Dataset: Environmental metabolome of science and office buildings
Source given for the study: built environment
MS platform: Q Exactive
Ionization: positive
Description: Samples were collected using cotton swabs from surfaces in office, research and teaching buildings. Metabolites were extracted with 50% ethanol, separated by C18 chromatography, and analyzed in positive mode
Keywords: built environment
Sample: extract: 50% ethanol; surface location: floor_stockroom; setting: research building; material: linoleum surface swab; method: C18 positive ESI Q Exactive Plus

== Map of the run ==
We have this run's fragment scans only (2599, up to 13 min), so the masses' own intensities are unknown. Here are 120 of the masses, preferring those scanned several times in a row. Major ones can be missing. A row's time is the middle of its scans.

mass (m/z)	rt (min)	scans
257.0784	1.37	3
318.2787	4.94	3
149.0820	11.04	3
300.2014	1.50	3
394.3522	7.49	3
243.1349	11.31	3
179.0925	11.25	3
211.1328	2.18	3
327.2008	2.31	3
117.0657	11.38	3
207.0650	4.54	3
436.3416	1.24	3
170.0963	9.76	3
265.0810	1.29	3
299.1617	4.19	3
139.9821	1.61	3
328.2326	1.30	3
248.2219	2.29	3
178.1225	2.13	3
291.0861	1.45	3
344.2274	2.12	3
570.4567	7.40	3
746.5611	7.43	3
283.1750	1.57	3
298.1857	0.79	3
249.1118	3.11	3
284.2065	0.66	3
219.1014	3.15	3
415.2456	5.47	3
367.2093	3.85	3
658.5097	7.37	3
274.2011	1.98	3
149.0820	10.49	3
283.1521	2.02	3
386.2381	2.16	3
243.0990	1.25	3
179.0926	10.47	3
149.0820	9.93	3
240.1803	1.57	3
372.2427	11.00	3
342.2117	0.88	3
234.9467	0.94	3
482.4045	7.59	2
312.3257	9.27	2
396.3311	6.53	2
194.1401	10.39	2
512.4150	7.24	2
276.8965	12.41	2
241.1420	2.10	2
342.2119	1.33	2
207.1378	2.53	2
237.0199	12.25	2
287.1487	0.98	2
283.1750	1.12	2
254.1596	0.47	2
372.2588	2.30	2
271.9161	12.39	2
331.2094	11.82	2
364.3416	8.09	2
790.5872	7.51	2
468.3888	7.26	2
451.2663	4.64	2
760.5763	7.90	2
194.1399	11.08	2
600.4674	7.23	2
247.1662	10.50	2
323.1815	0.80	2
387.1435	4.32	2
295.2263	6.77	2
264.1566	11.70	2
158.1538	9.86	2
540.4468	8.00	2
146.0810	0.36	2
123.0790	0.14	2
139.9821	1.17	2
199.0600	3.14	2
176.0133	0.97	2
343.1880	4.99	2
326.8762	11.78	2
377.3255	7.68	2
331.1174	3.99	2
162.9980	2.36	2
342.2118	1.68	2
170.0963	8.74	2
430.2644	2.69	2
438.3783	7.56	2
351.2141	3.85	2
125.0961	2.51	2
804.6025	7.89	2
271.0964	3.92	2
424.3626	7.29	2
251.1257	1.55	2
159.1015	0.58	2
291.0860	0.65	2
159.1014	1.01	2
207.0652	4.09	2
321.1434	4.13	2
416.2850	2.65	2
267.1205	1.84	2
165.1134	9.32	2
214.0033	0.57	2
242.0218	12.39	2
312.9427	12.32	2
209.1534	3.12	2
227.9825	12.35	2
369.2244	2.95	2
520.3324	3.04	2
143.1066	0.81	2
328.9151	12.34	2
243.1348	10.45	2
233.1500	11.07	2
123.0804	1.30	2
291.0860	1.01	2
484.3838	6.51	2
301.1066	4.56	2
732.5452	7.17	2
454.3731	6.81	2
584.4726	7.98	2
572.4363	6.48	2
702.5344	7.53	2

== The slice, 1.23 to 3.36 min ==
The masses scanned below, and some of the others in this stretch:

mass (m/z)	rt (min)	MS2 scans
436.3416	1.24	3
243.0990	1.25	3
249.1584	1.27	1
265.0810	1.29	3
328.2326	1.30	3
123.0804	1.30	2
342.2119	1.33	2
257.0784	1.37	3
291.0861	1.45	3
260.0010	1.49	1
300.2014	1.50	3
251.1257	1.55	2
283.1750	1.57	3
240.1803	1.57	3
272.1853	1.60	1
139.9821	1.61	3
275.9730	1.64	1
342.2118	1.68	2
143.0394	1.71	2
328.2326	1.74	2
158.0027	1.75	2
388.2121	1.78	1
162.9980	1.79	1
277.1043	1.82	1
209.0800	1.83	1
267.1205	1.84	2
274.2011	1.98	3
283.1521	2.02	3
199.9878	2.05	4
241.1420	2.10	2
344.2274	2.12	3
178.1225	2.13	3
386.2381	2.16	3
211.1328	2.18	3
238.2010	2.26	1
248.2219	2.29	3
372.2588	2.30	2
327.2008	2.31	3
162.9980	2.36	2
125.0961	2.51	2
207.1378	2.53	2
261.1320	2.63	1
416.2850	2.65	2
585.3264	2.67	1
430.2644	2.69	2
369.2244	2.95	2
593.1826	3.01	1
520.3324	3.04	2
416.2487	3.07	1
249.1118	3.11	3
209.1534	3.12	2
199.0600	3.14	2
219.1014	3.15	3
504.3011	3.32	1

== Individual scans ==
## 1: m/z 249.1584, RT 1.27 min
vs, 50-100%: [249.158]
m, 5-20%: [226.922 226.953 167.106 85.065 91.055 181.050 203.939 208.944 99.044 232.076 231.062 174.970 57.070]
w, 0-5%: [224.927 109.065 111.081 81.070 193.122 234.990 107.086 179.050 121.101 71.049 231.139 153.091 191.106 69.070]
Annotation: Ion formula probably C14H21N2O2+. This scan alone may not settle the call.

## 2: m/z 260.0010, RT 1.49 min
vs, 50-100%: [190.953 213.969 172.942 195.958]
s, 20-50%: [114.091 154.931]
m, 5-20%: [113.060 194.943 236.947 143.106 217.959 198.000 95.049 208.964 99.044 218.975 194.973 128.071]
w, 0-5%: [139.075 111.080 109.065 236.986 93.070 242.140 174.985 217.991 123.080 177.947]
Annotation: Not annotated.

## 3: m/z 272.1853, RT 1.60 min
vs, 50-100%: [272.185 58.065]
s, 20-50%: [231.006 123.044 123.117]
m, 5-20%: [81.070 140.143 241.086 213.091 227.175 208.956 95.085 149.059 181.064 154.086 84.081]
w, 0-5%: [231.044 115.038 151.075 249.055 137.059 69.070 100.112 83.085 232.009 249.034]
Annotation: Ion C14H26NO4+, likely [M+H]+ of C14H25NO4; structure open.
Annotated peaks: 272.185 C14H26NO4+ precursor; 154.086 C8H12NO2+ loss of C6H14O2; 149.059 C9H9O2+; 140.143 C9H18N+ loss of C5H8O4; 137.059 C8H9O2+; 123.117 C9H15+ loss of C5H11NO4; 123.044 C7H7O2+; 115.038 C5H7O3+ loss of C9H19NO; 100.112 C6H14N+ loss of C8H12O4; 95.085 C7H11+ loss of C7H15NO4; 84.081 C5H10N+ loss of C9H16O4; 83.085 C6H11+ loss of C8H15NO4; 81.070 C6H9+ loss of C8H17NO4; 69.070 C5H9+; 58.065 C3H8N+
Ranked candidates for C14H25NO4 [M+H]+: COC(=O)CCC(=O)OC1CC(C)(C)NC(C)(C)C1: 17%; CC1(C)CC(OC(=O)CCCC(=O)O)CC(C)(C)N1: 11%; CC(CC(=O)OC1CC(C)(C)NC(C)(C)C1)C(=O)O: 5%; something else: 67%

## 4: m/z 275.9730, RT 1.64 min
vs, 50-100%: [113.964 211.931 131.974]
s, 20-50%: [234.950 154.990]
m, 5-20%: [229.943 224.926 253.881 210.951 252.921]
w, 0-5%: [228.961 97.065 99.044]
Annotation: Likely inorganic or metal-containing ion.

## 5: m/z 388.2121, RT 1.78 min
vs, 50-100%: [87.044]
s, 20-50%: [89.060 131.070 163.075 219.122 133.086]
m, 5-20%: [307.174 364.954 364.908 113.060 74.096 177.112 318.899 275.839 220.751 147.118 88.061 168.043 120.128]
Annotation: Ion formula probably C22H30NO5+. This scan alone may not settle the call.
Annotated peaks: 219.122 C10H19O5+ loss of C12H11N; 163.075 C10H11O2+; 131.070 C6H11O3+; 113.060 C6H9O2+; 87.044 C4H7O2+; 74.096 C4H12N+

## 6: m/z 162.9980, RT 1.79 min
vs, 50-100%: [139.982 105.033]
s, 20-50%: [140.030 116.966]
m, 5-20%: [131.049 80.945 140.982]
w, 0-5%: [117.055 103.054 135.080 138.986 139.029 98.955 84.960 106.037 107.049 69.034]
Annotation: Likely inorganic or metal-containing ion. This scan alone may not settle the call.

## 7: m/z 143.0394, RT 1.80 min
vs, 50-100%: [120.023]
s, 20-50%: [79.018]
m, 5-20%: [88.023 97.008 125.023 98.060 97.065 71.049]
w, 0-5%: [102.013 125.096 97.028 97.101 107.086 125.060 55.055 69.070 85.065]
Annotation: Low-mass fragments fit 98.060 C5H8NO+, 97.065 C6H9O+, 71.049 C4H7O+.

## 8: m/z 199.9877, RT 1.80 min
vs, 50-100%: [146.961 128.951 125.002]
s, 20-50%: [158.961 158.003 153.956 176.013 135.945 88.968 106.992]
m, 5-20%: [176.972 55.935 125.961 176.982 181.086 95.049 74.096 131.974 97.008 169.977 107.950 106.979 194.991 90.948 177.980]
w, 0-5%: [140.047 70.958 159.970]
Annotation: Reads as iron adduct ion (FeC5H8N2O3+).

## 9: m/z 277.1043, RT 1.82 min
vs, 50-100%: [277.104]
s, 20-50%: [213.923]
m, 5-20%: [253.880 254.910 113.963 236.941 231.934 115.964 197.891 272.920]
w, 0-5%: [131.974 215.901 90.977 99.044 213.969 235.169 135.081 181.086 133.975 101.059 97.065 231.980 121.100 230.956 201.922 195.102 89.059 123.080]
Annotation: Ion formula probably C13H18NaO5+. This scan alone may not settle the call.

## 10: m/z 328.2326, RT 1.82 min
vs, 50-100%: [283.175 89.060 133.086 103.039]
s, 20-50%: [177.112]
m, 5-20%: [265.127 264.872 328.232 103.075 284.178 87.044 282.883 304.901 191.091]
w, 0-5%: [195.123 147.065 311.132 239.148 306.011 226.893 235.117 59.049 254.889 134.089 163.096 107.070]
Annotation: Tentatively CCOCCOCCOCCOCCOCCOCCO (C14H30O7, [M+NH4]+). Likely class: Organooxygen compounds.
Annotated peaks: 328.232 C14H34NO7+ precursor; 283.175 C12H27O7+ loss of C2H7N; 239.148 C10H23O6+ loss of C4H11NO; 195.123 C8H19O5+ loss of C6H15NO2; 177.112 C8H17O4+; 147.065 C6H11O4+; 133.086 C6H13O3+; 103.075 C5H11O2+; 103.039 C4H7O3+; 89.060 C4H9O2+; 87.044 C4H7O2+
Ranked candidates for C14H30O7 [M+NH4]+: CCOCCOCCOCCOCCOCCOCCO: 59%; something else: 41%

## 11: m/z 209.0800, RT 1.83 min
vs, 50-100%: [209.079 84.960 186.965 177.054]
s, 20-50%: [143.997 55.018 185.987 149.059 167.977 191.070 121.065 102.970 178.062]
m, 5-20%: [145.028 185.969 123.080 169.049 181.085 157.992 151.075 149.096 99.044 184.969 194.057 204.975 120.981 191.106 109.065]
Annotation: Mass differences fit H2O to 191.070, CH4O to 177.054, C2H4O2 to 149.059, C3H2O3 to 123.080. Low-mass fragments fit 149.096 C10H13O+, 123.080 C8H11O+, 121.065 C8H9O+, 109.065 C7H9O+, 99.044 C5H7O2+, 55.018 C3H3O+.

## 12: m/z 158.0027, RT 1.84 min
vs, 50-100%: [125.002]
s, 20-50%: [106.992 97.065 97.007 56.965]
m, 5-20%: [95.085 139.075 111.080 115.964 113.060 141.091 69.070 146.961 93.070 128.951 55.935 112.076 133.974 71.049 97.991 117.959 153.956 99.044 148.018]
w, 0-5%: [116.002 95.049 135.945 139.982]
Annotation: Not annotated.

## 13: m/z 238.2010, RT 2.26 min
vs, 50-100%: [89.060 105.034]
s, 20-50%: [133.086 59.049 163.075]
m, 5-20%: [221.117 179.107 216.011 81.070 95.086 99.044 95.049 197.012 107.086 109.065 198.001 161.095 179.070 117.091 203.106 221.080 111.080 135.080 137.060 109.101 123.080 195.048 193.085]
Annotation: Ion formula probably C11H28NO4+.
Annotated peaks: 123.080 C8H11O+; 117.091 C6H13O2+; 111.080 C7H11O+; 109.101 C8H13+; 109.065 C7H9O+; 107.086 C8H11+; 99.044 C5H7O2+; 95.086 C7H11+; 95.049 C6H7O+; 89.060 C4H9O2+; 81.070 C6H9+; 59.049 C3H7O+

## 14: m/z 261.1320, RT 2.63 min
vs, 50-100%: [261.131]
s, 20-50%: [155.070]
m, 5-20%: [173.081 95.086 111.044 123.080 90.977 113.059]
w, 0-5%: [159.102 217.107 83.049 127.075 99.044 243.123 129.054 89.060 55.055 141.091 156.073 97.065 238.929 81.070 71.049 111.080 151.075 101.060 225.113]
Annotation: Best formula C11H18N4O2 as [M+Na]+; not identified further.
Annotated peaks: 261.131 C11H18N4NaO2+ precursor; 173.081 C9H12NNaO+•; 155.070 C9H10NNa+•; 151.075 C9H11O2+ loss of C2H7N4Na; 141.091 C8H13O2+ loss of C3H5N4Na; 127.075 C7H11O2+ loss of C4H7N4Na; 123.080 C8H11O+ loss of C3H7N4NaO; 113.059 C6H9O2+ loss of C5H9N4Na; 111.080 C7H11O+ loss of C4H7N4NaO; 111.044 C6H7O2+ loss of C5H11N4Na; 101.060 C5H9O2+ loss of C6H9N4Na; 99.044 C5H7O2+ loss of C6H11N4Na; 97.065 C6H9O+ loss of C5H9N4NaO; 95.086 C7H11+ loss of C4H7N4NaO2; 83.049 C5H7O+ loss of C6H11N4NaO; 81.070 C6H9+ loss of C5H9N4NaO2; 71.049 C4H7O+ loss of C7H11N4NaO; 55.055 C4H7+

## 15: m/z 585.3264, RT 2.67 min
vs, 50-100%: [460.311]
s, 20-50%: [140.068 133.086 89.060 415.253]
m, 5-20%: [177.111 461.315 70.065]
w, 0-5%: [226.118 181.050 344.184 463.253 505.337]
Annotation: Low-mass fragments fit 133.086 C6H13O3+, 89.060 C4H9O2+, 70.065 C4H8N+. Possible markers: 133.086 (polyethylene glycol unit), 89.060 (polyethylene glycol unit).

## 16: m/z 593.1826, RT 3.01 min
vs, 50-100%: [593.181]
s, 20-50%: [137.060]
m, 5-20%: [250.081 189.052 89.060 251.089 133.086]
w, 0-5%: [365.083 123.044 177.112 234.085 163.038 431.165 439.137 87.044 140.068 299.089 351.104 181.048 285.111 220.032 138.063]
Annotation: Ion C26H34NaO14+, likely [M+Na]+ of C26H34O14; structure open. This scan alone may not settle the call.
Annotated peaks: 593.181 C26H34NaO14+ precursor; 439.137 C22H24NaO8+ loss of C4H10O6; 365.083 C15H18NaO9+; 351.104 C15H20NaO8+; 299.089 C15H16NaO5+; 285.111 C17H17O4+; 251.089 C11H16NaO5+; 250.081 C11H15NaO5+•; 189.052 C9H10NaO3+; 177.112 C8H17O4+; 163.038 C9H7O3+; 137.060 C8H9O2+; 133.086 C6H13O3+; 123.044 C7H7O2+; 89.060 C4H9O2+; 87.044 C4H7O2+
Ranked candidates for C26H34O14 [M+Na]+: COc1cc(C(=O)OCC2OC(Oc3c(OC)cc(CC(O)CO)cc3OC)C(O)C(O)C2O)cc(OC)c1O (in silico): 11%; something else: 89%

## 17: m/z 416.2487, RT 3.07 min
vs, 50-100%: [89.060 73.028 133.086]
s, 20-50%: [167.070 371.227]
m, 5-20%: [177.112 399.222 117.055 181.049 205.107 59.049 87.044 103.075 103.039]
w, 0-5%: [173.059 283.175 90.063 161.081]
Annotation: Ion C17H38NO10+, likely [M+NH4]+ of C17H34O10; structure open.
Annotated peaks: 399.222 C17H35O10+ loss of NH3; 371.227 C16H35O9+ loss of CH3NO; 205.107 C9H17O5+; 181.049 C9H9O4+; 177.112 C8H17O4+; 173.059 C11H9O2+; 167.070 C9H11O3+; 133.086 C6H13O3+; 117.055 C5H9O3+; 103.075 C5H11O2+; 103.039 C4H7O3+; 89.060 C4H9O2+; 87.044 C4H7O2+; 73.028 C3H5O2+; 59.049 C3H7O+
Ranked candidates for C17H34O10 [M+NH4]+: O=COCCOCCOCCOCCOCCOCCOCCOCCO (in silico): 13%; O=C(O)CCOCCOCCOCCOCCOCCOCCOCCO: 6%; COC(=O)COCCOCCOCCOCCOCCOCCOCCO: 3%; something else: 78%

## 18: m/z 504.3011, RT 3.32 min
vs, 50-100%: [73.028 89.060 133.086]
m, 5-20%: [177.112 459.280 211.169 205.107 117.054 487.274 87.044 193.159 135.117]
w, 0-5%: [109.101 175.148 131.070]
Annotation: Ion C21H46NO12+, likely [M+NH4]+ of C21H42O12; structure open. Likely class: Carboxylic acids and derivatives.
Annotated peaks: 487.274 C21H43O12+ loss of NH3; 459.280 C20H43O11+ loss of CH3NO; 211.169 C13H23O2+; 205.107 C9H17O5+; 193.159 C13H21O+; 177.112 C8H17O4+; 175.148 C13H19+; 135.117 C10H15+; 133.086 C6H13O3+; 117.054 C5H9O3+; 109.101 C8H13+; 89.060 C4H9O2+; 87.044 C4H7O2+; 73.028 C3H5O2+

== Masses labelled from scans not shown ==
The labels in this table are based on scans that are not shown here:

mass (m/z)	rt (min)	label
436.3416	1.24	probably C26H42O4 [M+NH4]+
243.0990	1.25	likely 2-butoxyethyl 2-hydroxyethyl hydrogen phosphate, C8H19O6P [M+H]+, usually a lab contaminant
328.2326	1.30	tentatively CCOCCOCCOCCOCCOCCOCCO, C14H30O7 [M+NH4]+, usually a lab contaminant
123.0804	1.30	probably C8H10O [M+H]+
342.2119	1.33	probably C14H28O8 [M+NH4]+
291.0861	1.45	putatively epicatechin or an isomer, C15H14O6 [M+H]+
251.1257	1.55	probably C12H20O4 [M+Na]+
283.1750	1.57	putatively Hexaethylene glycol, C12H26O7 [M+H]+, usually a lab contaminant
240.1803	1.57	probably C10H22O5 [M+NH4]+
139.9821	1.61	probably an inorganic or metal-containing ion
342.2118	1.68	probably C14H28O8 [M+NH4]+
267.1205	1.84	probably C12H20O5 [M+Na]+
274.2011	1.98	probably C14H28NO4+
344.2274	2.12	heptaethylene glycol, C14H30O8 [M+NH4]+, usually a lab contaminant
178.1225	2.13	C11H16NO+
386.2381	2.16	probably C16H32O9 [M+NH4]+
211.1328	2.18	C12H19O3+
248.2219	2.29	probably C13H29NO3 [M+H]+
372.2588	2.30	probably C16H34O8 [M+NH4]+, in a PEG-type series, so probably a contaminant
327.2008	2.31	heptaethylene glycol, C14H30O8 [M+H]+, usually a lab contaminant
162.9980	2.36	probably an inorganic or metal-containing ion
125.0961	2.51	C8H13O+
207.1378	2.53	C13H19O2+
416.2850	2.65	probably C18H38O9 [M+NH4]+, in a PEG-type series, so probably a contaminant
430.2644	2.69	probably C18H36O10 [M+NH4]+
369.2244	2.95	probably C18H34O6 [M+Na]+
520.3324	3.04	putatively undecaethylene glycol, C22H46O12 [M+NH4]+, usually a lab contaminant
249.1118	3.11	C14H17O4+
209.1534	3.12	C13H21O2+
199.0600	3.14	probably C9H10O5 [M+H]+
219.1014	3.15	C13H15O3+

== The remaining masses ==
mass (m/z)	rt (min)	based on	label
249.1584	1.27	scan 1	tentatively C14H21N2O2+
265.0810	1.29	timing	probably [M+Na]+ of the molecule that gives 243.0990 (C8H19O6P), usually a lab contaminant
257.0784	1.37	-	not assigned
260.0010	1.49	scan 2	not assigned
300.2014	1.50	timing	probably [M+NH4]+ of the molecule that gives 283.1750 (putatively Hexaethylene glycol), usually a lab contaminant
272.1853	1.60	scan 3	probably C14H25NO4 [M+H]+
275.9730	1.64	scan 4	probably an inorganic or metal-containing ion
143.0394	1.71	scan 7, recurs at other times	not assigned (perhaps background, or a peak's tail)
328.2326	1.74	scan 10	tentatively CCOCCOCCOCCOCCOCCOCCO, C14H30O7 [M+NH4]+, usually a lab contaminant
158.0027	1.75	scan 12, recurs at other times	not assigned (perhaps background, or a peak's tail)
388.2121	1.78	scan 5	tentatively C22H30NO5+
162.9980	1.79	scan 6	probably an inorganic or metal-containing ion
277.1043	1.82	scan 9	tentatively C13H18NaO5+
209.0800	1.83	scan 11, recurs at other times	not assigned (perhaps background, or a peak's tail)
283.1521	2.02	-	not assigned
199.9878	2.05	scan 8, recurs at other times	probably an iron adduct ion (perhaps background, or a peak's tail)
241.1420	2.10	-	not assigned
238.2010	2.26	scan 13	tentatively C11H28NO4+
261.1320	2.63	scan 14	probably C11H18N4O2 [M+Na]+
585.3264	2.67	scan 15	not assigned
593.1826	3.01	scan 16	probably C26H34O14 [M+Na]+
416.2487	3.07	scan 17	probably C17H34O10 [M+NH4]+
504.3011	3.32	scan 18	probably C21H42O12 [M+NH4]+

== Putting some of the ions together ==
- At 1.25 min, 2 masses probably come from one molecule, likely 2-butoxyethyl 2-hydroxyethyl hydrogen phosphate (C8H19O6P), usually a lab contaminant: 243.0990 [M+H]+ and 265.0810 [M+Na]+.
- At 1.57 min, 2 masses probably come from one molecule, putatively Hexaethylene glycol (C12H26O7), usually a lab contaminant: 283.1750 [M+H]+ and 300.2014 [M+NH4]+.